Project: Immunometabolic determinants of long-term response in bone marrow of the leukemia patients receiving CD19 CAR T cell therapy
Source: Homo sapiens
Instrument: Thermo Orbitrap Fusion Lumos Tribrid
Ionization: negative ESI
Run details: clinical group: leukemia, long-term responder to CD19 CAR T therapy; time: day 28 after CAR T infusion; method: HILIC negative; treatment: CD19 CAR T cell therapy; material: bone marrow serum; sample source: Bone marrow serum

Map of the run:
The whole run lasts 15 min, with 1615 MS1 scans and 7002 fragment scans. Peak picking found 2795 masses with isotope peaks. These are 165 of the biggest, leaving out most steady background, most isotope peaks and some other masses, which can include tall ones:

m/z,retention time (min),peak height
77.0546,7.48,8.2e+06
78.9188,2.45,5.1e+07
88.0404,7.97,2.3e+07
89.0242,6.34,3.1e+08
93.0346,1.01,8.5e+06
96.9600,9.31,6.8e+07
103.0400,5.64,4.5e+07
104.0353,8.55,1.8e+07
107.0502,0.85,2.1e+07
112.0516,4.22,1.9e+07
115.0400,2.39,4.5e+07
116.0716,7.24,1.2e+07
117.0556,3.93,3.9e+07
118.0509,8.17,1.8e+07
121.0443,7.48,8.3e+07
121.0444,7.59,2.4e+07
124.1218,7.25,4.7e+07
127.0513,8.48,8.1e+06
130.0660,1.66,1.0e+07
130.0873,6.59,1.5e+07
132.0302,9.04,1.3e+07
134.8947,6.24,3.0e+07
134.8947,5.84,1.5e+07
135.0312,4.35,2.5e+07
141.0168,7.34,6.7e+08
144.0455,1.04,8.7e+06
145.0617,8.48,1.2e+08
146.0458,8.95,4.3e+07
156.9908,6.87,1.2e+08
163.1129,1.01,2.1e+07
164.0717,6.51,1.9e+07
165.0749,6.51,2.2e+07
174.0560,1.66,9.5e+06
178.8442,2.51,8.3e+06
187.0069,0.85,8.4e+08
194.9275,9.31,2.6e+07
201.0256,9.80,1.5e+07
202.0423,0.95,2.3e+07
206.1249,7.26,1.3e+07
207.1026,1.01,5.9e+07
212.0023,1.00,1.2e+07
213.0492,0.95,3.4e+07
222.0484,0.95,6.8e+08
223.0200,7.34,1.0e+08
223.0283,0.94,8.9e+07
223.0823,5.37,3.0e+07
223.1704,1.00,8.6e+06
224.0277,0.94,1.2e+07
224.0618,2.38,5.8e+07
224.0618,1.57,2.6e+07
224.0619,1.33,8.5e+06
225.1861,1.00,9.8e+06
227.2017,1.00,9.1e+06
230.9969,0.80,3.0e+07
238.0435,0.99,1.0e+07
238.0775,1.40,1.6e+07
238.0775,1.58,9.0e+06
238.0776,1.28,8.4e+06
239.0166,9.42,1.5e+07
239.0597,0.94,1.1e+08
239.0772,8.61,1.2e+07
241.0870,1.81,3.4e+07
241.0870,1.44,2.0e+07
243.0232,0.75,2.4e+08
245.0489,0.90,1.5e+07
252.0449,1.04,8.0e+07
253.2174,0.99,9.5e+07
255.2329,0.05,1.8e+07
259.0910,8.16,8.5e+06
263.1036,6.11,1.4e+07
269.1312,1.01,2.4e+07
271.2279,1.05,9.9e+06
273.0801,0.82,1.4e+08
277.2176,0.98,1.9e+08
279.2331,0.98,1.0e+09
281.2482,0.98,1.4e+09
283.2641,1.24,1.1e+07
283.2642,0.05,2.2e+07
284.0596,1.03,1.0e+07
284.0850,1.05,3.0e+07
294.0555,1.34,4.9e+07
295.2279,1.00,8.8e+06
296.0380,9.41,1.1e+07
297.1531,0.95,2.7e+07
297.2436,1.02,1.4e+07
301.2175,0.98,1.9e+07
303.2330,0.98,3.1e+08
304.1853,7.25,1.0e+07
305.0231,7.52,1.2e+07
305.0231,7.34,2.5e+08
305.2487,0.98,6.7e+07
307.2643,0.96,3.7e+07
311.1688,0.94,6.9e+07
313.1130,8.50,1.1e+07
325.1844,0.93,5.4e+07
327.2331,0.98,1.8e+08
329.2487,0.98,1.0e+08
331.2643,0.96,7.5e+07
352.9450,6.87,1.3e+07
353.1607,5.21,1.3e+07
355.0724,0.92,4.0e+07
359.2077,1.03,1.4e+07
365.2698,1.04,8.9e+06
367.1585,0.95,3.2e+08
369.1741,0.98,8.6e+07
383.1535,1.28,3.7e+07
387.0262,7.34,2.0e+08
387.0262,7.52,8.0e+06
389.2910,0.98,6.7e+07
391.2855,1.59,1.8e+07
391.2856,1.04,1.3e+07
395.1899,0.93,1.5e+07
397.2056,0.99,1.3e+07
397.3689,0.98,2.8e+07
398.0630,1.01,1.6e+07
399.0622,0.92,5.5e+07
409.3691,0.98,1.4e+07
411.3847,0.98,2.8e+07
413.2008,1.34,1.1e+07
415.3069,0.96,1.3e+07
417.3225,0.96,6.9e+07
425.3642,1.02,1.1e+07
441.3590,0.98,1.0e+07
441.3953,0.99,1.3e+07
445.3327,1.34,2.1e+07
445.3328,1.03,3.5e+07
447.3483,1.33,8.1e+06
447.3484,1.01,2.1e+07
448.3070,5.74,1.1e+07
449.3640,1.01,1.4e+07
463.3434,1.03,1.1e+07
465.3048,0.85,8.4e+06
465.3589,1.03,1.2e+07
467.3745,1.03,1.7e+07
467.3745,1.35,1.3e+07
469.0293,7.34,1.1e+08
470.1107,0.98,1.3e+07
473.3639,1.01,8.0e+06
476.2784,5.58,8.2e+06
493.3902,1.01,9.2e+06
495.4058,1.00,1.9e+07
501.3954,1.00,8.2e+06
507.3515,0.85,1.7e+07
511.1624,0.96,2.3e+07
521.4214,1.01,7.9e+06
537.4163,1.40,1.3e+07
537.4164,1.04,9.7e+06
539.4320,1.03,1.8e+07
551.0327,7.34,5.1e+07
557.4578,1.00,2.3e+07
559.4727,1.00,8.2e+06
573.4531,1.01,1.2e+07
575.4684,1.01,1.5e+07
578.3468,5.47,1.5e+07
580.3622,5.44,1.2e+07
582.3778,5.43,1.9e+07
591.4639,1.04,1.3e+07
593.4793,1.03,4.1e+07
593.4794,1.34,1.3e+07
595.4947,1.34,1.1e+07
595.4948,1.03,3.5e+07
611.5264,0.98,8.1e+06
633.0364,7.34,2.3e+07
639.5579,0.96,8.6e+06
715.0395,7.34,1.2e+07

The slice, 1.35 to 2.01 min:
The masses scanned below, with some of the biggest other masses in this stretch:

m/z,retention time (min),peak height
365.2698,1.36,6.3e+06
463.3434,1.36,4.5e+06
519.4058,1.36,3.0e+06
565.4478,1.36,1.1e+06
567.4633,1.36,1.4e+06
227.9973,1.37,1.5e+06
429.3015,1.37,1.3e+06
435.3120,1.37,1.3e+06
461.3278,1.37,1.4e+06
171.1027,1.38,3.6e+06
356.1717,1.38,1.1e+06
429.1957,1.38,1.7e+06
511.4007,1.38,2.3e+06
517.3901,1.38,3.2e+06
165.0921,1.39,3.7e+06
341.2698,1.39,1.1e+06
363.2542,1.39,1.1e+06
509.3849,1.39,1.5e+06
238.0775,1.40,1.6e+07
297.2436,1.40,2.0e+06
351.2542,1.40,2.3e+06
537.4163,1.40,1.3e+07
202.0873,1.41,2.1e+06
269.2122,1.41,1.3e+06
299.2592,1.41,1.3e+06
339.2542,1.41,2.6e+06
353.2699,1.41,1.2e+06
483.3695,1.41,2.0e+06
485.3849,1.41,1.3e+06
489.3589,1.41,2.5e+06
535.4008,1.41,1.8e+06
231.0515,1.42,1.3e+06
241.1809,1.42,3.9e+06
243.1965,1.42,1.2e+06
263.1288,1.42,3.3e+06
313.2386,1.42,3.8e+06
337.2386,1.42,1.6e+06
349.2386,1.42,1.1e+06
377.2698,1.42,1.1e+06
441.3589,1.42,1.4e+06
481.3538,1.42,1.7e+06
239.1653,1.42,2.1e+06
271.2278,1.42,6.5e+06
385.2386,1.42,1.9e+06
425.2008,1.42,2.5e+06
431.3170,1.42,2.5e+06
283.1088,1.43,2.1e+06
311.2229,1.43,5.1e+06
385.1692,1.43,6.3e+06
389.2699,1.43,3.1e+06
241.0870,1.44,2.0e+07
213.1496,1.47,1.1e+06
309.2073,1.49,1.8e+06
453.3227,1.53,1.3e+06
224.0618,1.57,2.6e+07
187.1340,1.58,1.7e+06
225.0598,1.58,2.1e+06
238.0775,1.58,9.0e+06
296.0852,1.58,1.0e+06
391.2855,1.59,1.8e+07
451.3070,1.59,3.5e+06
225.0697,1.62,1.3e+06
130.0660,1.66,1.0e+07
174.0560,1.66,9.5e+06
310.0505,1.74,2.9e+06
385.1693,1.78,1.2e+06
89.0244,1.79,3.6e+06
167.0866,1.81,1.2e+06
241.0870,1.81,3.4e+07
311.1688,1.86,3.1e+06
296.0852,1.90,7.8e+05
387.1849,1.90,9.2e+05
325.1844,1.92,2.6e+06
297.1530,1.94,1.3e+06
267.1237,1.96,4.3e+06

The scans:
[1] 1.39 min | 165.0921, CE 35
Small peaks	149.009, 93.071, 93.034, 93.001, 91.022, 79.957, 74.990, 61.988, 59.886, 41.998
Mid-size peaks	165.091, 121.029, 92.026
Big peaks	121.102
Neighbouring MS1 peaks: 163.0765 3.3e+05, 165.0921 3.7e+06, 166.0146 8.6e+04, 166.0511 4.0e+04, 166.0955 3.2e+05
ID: Assigned product ions: 121.102 C9H13-, 121.029 C7H5O2-, 93.034 C6H5O-. Likely formula C10H14O2 ([M-H]-, ion C10H13O2-).

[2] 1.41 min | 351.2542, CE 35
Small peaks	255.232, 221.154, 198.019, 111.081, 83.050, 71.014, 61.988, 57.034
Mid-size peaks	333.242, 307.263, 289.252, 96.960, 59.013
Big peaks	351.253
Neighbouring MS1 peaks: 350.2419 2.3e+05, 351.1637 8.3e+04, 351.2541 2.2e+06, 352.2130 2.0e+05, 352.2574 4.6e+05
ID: Fragment formulas: 333.242 C21H33O3-, 307.263 C20H35O2-, 289.252 C20H33O-, 59.013 C2H3O2-. Likely formula C21H36O4 ([M-H]-, ion C21H35O4-).

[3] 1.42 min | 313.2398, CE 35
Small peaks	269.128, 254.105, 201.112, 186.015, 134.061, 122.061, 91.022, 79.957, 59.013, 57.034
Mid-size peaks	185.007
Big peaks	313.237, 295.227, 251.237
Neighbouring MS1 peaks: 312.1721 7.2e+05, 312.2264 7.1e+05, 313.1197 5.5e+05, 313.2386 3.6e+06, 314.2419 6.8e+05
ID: Assigned product ions: 295.227 C18H31O3-, 251.237 C17H31O-, 201.112 C10H17O4-. Likely formula C18H34O4 ([M-H]-, ion C18H33O4-). Class: Fatty Acyls.

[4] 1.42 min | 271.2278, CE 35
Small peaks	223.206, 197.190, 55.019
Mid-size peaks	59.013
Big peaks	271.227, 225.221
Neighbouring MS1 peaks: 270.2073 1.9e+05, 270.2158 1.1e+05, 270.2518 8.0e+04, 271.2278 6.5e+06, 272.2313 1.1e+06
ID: Fragments: 225.221 C15H29O-, 223.206 C15H27O-, 59.013 C2H3O2-, 55.019 C3H3O-. Composition C16H31O3-; not identified further.

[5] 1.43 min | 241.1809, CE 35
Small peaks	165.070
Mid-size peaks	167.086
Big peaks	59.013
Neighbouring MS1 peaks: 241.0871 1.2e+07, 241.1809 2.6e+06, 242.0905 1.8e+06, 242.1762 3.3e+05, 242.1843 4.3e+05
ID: Likely formula C14H26O3 ([M-H]-, ion C14H25O3-).

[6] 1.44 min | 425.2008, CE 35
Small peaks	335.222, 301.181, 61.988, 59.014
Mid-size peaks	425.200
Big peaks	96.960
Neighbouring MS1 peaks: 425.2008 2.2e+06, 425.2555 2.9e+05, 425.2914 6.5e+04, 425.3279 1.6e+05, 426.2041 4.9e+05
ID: Fragment formulas: 96.960 HO4S-, 59.014 C2H3O2-. Likely formula C22H34O6S ([M-H]-, ion C22H33O6S-).

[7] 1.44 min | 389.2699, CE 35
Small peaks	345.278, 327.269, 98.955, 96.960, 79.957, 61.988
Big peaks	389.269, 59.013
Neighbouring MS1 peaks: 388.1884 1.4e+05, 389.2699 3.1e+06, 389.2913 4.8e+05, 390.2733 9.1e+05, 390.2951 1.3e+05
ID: Ion formula probably C24H37O4-.

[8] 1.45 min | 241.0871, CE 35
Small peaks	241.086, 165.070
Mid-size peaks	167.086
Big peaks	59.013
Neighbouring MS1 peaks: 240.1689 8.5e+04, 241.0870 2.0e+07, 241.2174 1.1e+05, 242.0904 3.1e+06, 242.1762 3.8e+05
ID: Losses from the precursor: C2H2O3 to 167.086. Likely 2-benzhydryloxyacetic acid, O=C(O)COC(c1ccccc1)c1ccccc1 (C15H14O3, [M-H]-). Class: Benzene and substituted derivatives.
Possible structures for C15H14O3 [M-H]- (probability):
- 2-benzhydryloxyacetic acid, O=C(O)COC(c1ccccc1)c1ccccc1 (0.78)
- none of these (0.22)

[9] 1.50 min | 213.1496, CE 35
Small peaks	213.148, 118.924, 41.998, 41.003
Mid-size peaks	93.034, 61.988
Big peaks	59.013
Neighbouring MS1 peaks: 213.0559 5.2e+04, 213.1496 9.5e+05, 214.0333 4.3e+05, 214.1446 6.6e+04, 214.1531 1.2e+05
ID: Assigned ions: 93.034 C6H5O-, 59.013 C2H3O2-, 41.003 C2HO-. Composition C12H21O3-; not identified further.

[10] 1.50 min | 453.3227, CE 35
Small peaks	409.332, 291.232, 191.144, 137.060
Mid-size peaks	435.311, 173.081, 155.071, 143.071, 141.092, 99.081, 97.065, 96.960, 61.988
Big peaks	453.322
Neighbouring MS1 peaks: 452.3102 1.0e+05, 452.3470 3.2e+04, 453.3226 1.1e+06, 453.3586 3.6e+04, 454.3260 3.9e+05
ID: Fragment formulas: 173.081 C8H13O4-, 155.071 C8H11O3-, 143.071 C7H11O3-, 141.092 C8H13O2-, 99.081 C6H11O-, 97.065 C6H9O-. Composition C26H45O6-; not identified further.

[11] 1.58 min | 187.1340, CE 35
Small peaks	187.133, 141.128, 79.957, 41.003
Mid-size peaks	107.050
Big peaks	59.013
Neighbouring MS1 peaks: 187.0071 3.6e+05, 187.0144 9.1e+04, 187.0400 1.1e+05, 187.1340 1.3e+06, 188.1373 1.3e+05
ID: Fragments: 107.050 C7H7O-, 59.013 C2H3O2-, 41.003 C2HO-. Composition C10H19O3-; not identified further.

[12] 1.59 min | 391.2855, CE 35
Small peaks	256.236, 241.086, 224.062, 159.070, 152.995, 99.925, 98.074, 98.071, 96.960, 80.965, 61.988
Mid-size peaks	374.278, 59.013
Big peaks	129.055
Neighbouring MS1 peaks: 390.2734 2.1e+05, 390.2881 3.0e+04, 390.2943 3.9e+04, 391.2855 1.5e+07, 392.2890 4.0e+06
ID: Fragment formulas: 129.055 C6H9O3-, 59.013 C2H3O2-. Composition C24H39O4-; not identified further.

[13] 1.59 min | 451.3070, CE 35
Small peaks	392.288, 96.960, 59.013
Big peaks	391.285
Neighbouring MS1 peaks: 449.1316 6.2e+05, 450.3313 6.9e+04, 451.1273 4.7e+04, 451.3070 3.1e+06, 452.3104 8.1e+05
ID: Composition C26H43O6-; not identified further.
Possible structures for C24H40O4 [M+CH3COO]- (probability):
- Deoxycholic acid, CC(CCC(=O)O)C1CCC2C3CCC4CC(O)CCC4(C)C3CC(O)C12C (0.24)
- ChenoDeoxyCholic acid, CC(CCC(=O)O)C1CCC2C3C(O)CC4CC(O)CCC4(C)C3CCC12C (0.04)
- CC(CCC(=O)O)C1CCC2C3CCC4CC(O)CCC4(C)C3C(O)CC12C (0.03)
- none of these (0.69)

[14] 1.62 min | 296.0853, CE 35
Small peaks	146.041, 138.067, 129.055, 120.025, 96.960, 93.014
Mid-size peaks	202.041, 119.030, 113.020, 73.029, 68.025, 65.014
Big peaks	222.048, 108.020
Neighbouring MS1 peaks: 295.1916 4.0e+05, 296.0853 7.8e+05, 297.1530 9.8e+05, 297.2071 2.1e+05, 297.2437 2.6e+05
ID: Assigned product ions: 222.048 C10H6F2N3O-, 202.041 C10H5FN3O-, 113.020 C6H3F2-, 108.020 C4H2N3O-, 73.029 C3H5O2-, 65.014 C3HN2-. Composition C13H12F2N3O3-; not identified further. Class: Benzene and substituted derivatives.

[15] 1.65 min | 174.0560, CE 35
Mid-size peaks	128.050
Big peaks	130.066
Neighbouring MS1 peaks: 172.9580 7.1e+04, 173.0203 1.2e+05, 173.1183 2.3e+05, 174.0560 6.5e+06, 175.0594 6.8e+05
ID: Assigned product ions: 130.066 C9H8N-, 128.050 C9H6N-. Composition C10H8NO2-; not identified further. Class: Indoles and derivatives.

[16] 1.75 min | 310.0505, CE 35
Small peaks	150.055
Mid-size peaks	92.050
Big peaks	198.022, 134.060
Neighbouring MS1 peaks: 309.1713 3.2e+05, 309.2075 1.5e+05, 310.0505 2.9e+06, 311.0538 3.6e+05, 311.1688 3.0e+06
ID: Fragments: 198.022 C8H8NO3S-, 150.055 C8H8NO2-, 134.060 C8H8NO-, 92.050 C6H6N-. Likely formula C12H13N3O5S ([M-H]-, ion C12H12N3O5S-). Class: Benzene and substituted derivatives.
Possible structures for C12H13N3O5S [M-H]- (probability):
- N4-acetyl-5-hydroxysulfamethoxazole*, CC(=O)Nc1ccc(S(=O)(=O)Nc2cc(CO)on2)cc1 (0.32)
- COc1cc(NS(=O)(=O)c2ccc(NC(C)=O)cc2)no1 (in silico) (0.03)
- none of these (0.65)

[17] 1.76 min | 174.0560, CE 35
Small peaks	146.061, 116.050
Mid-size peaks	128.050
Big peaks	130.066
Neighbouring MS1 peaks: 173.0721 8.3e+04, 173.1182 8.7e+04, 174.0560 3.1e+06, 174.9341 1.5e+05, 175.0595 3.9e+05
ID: Assigned product ions: 130.066 C9H8N-, 128.050 C9H6N-. Composition C10H8NO2-; not identified further. Class: Indoles and derivatives.

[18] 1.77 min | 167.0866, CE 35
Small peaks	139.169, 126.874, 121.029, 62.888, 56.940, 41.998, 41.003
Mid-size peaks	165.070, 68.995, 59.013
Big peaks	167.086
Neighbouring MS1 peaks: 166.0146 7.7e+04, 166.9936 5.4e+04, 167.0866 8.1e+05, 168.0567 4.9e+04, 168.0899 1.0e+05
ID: Ion formula probably C13H11-.

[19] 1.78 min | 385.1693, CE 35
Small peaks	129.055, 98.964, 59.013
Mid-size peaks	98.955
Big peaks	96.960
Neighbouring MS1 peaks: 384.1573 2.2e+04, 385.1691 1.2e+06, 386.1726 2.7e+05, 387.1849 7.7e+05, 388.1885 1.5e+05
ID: Assigned product ions: 129.055 C6H9O3-, 96.960 HO4S-. Likely formula C19H30O6S ([M-H]-, ion C19H29O6S-). Class: Steroids and steroid derivatives.
Possible structures for C19H30O6S [M-H]- (probability):
- CC12CCC(OS(=O)(=O)O)CC1=CCC1C2CCC2(C)C(O)C(O)CC12 (0.10)
- CC12CCC3C(CCC4C(O)C(OS(=O)(=O)O)CCC43C)C1CCC2=O (0.08)
- 11-beta-Hydroxyandrosterone-3-sulfate, CC12CC(O)C3C(CCC4CC(OS(=O)(=O)O)CCC43C)C1CCC2=O (0.08)
- CC12CCC(O)CC1=CC(O)C1C2CCC2(C)C(OS(=O)(=O)O)CCC12 (0.03)
- none of these (0.71)

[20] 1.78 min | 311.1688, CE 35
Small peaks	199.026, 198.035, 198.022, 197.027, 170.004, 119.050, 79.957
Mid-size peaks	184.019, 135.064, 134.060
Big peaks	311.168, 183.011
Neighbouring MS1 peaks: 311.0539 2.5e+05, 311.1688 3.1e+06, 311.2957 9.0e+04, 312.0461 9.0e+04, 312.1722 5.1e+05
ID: Fragments: 197.027 C9H9O3S-, 183.011 C8H7O3S-. Likely formula C17H28O3S ([M-H]-, ion C17H27O3S-). Class: Benzene and substituted derivatives.
Possible structures for C17H28O3S [M-H]- (probability):
- 4-undecan-2-ylbenzenesulfonic acid, CCCCCCCCCC(C)c1ccc(S(=O)(=O)O)cc1 (0.05)
- 4-undecan-3-ylbenzenesulfonic acid, CCCCCCCCC(CC)c1ccc(S(=O)(=O)O)cc1 (0.05)
- 4-undecan-6-ylbenzenesulfonic acid, CCCCCC(CCCCC)c1ccc(S(=O)(=O)O)cc1 (0.03)
- none of these (0.87)

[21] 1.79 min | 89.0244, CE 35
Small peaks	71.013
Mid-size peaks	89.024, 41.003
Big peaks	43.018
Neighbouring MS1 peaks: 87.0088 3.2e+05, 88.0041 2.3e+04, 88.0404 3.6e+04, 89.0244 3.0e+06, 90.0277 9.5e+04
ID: Assigned ions: 43.018 C2H3O-, 41.003 C2HO-. Composition C3H5O3-; not identified further.

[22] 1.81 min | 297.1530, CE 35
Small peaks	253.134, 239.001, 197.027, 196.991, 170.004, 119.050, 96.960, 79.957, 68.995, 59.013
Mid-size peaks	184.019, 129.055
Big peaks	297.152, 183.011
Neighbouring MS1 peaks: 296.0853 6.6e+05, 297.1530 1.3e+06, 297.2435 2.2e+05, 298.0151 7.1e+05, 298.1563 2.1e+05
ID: Assigned product ions: 197.027 C9H9O3S-, 183.011 C8H7O3S-, 129.055 C6H9O3-, 59.013 C2H3O2-. Likely formula C16H26O3S ([M-H]-, ion C16H25O3S-). Class: Benzene and substituted derivatives.
Possible structures for C16H26O3S [M-H]- (probability):
- 4-decan-3-ylbenzenesulfonic acid, CCCCCCCC(CC)c1ccc(S(=O)(=O)O)cc1 (0.11)
- 4-decan-2-ylbenzenesulfonic acid, CCCCCCCCC(C)c1ccc(S(=O)(=O)O)cc1 (0.07)
- 4-decylbenzenesulfonic acid, CCCCCCCCCCc1ccc(S(=O)(=O)O)cc1 (0.05)
- 4-decan-5-ylbenzenesulfonic acid, CCCCCC(CCCC)c1ccc(S(=O)(=O)O)cc1 (0.04)
- C10-LAS, CCCCCCC(CCC)c1ccc(S(=O)(=O)O)cc1 (0.04)
- none of these (0.69)

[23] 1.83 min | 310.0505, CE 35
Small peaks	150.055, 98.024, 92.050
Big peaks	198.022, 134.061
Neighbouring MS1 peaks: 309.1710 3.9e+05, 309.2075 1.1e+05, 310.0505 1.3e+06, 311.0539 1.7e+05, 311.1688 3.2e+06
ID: Likely formula C12H13N3O5S ([M-H]-, ion C12H12N3O5S-).
Possible structures for C12H13N3O5S [M-H]- (probability):
- N4-acetyl-5-hydroxysulfamethoxazole*, CC(=O)Nc1ccc(S(=O)(=O)Nc2cc(CO)on2)cc1 (0.32)
- COc1cc(NS(=O)(=O)c2ccc(NC(C)=O)cc2)no1 (in silico) (0.03)
- none of these (0.65)

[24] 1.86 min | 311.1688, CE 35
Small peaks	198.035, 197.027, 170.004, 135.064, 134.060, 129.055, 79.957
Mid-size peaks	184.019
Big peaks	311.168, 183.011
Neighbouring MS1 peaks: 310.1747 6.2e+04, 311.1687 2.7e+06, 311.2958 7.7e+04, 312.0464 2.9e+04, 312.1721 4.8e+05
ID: Likely formula C17H28O3S ([M-H]-, ion C17H27O3S-). Class: Benzene and substituted derivatives.
Possible structures for C17H28O3S [M-H]- (probability):
- 4-undecan-3-ylbenzenesulfonic acid, CCCCCCCCC(CC)c1ccc(S(=O)(=O)O)cc1 (0.13)
- 4-undecan-6-ylbenzenesulfonic acid, CCCCCC(CCCCC)c1ccc(S(=O)(=O)O)cc1 (0.11)
- C11-LAS, CCCCCCC(CCCC)c1ccc(S(=O)(=O)O)cc1 (0.07)
- 4-undecan-2-ylbenzenesulfonic acid, CCCCCCCCCC(C)c1ccc(S(=O)(=O)O)cc1 (0.07)
- none of these (0.62)

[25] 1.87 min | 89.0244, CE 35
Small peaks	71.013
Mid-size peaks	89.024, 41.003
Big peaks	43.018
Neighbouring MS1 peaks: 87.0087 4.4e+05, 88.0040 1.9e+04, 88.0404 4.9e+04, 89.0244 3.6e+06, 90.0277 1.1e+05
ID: Peaks explained: 43.018 C2H3O-, 41.003 C2HO-. Composition C3H5O3-; not identified further.

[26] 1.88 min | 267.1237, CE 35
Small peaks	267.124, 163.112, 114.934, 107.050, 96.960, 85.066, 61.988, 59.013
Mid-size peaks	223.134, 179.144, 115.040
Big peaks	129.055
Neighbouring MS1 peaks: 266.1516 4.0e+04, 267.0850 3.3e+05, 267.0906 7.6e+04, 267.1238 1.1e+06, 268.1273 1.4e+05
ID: Peaks explained: 223.134 C13H19O3-, 179.144 C12H19O-, 129.055 C6H9O3-. Likely formula C14H20O5 ([M-H]-, ion C14H19O5-).
Possible structures for C14H20O5 [M-H]- (probability):
- CCCCCc1oc(CCC(=O)O)c(C(=O)O)c1C (0.43)
- 2-(2-carboxyethyl)-4,5-dipropylfuran-3-carboxylic acid, CCCc1oc(CCC(=O)O)c(C(=O)O)c1CCC (0.04)
- none of these (0.53)

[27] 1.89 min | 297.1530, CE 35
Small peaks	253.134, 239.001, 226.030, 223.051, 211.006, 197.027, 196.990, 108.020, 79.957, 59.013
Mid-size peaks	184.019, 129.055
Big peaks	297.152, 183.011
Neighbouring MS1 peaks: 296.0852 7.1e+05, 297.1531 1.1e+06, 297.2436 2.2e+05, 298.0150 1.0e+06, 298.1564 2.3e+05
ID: Assigned ions: 183.011 C8H7O3S-, 129.055 C6H9O3-, 59.013 C2H3O2-. Likely formula C16H26O3S ([M-H]-, ion C16H25O3S-). Class: Benzene and substituted derivatives.
Possible structures for C16H26O3S [M-H]- (probability):
- 4-decan-3-ylbenzenesulfonic acid, CCCCCCCC(CC)c1ccc(S(=O)(=O)O)cc1 (0.11)
- 4-decan-2-ylbenzenesulfonic acid, CCCCCCCCC(C)c1ccc(S(=O)(=O)O)cc1 (0.07)
- 4-decylbenzenesulfonic acid, CCCCCCCCCCc1ccc(S(=O)(=O)O)cc1 (0.05)
- 4-decan-5-ylbenzenesulfonic acid, CCCCCC(CCCC)c1ccc(S(=O)(=O)O)cc1 (0.04)
- C10-LAS, CCCCCCC(CCC)c1ccc(S(=O)(=O)O)cc1 (0.04)
- none of these (0.69)

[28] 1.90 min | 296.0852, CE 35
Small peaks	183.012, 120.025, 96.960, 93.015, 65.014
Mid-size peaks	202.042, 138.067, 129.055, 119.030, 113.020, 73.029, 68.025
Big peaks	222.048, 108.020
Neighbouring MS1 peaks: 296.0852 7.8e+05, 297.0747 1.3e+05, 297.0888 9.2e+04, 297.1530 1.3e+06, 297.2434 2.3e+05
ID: Composition C13H12F2N3O3-; not identified further. Class: Benzene and substituted derivatives.

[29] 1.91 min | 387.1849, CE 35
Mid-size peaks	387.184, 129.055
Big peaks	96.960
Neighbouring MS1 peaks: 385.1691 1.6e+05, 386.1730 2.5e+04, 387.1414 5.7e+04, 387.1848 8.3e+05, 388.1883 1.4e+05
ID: Peaks explained: 129.055 C6H9O3-, 96.960 HO4S-. Ion formula probably C19H31O6S-.

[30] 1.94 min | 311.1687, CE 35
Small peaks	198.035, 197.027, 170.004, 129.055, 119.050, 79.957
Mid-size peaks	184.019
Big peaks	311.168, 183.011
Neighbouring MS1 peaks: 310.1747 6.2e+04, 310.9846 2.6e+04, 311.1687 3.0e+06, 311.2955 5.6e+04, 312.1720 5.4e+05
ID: Assigned product ions: 197.027 C9H9O3S-, 183.011 C8H7O3S-. Likely formula C17H28O3S ([M-H]-, ion C17H27O3S-).
Possible structures for C17H28O3S [M-H]- (probability):
- 4-undecan-3-ylbenzenesulfonic acid, CCCCCCCCC(CC)c1ccc(S(=O)(=O)O)cc1 (0.13)
- 4-undecan-6-ylbenzenesulfonic acid, CCCCCC(CCCCC)c1ccc(S(=O)(=O)O)cc1 (0.11)
- C11-LAS, CCCCCCC(CCCC)c1ccc(S(=O)(=O)O)cc1 (0.07)
- 4-undecan-2-ylbenzenesulfonic acid, CCCCCCCCCC(C)c1ccc(S(=O)(=O)O)cc1 (0.07)
- none of these (0.62)

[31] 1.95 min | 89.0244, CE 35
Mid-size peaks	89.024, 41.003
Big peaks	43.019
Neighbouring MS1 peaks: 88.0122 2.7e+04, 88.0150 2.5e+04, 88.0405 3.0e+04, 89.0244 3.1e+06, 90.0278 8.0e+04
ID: Peaks explained: 43.019 C2H3O-, 41.003 C2HO-. Composition C3H5O3-; not identified further.

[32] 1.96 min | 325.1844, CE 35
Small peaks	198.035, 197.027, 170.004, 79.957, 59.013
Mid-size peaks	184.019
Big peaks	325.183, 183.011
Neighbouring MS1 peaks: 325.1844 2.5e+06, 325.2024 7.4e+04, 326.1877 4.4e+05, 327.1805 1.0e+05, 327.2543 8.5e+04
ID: Assigned ions: 197.027 C9H9O3S-, 183.011 C8H7O3S-. [M-H]- of C18H30O3S; a weak lead is 4-dodecan-6-ylbenzenesulfonic acid, CCCCCCC(CCCCC)c1ccc(S(=O)(=O)O)cc1 or something close to it. Class: Benzene and substituted derivatives.

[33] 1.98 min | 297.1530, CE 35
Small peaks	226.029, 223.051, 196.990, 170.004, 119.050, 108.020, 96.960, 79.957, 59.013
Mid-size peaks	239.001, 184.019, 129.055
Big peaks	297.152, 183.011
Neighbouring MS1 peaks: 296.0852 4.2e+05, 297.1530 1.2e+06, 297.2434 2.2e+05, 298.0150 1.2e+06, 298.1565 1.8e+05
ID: Likely formula C16H26O3S ([M-H]-, ion C16H25O3S-). Class: Benzene and substituted derivatives.
Possible structures for C16H26O3S [M-H]- (probability):
- 4-decan-3-ylbenzenesulfonic acid, CCCCCCCC(CC)c1ccc(S(=O)(=O)O)cc1 (0.11)
- 4-decan-2-ylbenzenesulfonic acid, CCCCCCCCC(C)c1ccc(S(=O)(=O)O)cc1 (0.07)
- 4-decylbenzenesulfonic acid, CCCCCCCCCCc1ccc(S(=O)(=O)O)cc1 (0.05)
- 4-decan-5-ylbenzenesulfonic acid, CCCCCC(CCCC)c1ccc(S(=O)(=O)O)cc1 (0.04)
- C10-LAS, CCCCCCC(CCC)c1ccc(S(=O)(=O)O)cc1 (0.04)
- none of these (0.69)

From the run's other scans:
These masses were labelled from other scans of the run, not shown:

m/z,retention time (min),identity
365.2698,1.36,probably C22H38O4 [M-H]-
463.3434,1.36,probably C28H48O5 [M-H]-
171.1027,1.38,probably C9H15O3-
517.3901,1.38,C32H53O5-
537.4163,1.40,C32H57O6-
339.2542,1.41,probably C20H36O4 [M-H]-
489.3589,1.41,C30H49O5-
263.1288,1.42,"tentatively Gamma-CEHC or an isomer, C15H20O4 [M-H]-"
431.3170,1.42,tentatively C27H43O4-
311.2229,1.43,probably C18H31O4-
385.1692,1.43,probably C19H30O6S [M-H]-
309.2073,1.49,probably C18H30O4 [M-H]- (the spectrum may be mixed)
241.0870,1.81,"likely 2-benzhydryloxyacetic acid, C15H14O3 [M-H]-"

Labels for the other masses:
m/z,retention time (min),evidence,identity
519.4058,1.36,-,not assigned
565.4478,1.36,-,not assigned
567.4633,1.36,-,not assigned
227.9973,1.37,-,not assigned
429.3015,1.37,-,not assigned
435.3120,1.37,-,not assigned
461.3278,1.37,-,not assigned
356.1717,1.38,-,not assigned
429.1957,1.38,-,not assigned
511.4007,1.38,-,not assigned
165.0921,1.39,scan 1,probably C10H14O2 [M-H]-
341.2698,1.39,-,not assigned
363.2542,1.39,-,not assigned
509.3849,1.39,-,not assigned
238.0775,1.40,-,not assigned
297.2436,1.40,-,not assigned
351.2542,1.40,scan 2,probably C21H36O4 [M-H]-
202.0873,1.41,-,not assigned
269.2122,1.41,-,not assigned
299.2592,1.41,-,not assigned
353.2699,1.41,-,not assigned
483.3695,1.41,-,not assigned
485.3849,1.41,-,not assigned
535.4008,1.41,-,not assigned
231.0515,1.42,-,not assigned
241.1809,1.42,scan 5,probably C14H26O3 [M-H]-
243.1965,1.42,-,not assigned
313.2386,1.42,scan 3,probably C18H34O4 [M-H]-
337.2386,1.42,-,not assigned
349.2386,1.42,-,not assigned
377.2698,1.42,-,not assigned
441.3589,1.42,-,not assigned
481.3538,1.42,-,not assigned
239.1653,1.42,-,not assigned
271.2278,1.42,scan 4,C16H31O3-
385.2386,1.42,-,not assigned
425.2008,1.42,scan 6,probably C22H34O6S [M-H]-
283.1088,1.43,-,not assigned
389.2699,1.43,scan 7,tentatively C24H37O4-
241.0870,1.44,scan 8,"likely 2-benzhydryloxyacetic acid, C15H14O3 [M-H]-"
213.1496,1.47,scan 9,C12H21O3-
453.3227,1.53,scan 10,C26H45O6-
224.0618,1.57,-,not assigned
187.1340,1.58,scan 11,C10H19O3-
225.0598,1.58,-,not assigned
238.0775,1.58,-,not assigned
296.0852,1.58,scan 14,C13H12F2N3O3-
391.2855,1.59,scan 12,C24H39O4-
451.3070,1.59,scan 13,C26H43O6-
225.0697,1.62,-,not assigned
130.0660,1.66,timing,probably an in-source fragment of the molecule that gives 174.0560 (C10H8NO2-)
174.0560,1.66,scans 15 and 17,C10H8NO2-
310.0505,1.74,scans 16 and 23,probably C12H13N3O5S [M-H]-
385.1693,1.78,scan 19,probably C19H30O6S [M-H]-
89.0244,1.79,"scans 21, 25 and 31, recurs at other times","C3H5O3- (perhaps background, or a peak's tail)"
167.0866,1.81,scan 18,tentatively C13H11-
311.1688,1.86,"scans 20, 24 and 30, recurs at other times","probably C17H28O3S [M-H]- (perhaps background, or a peak's tail)"
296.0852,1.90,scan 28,C13H12F2N3O3-
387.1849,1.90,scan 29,tentatively C19H31O6S-
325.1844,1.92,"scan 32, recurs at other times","tentatively 4-dodecan-6-ylbenzenesulfonic acid or an isomer, C18H30O3S [M-H]-, usually a lab contaminant (perhaps background, or a peak's tail)"
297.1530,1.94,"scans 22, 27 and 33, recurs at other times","probably C16H26O3S [M-H]- (perhaps background, or a peak's tail)"
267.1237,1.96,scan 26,probably C14H20O5 [M-H]-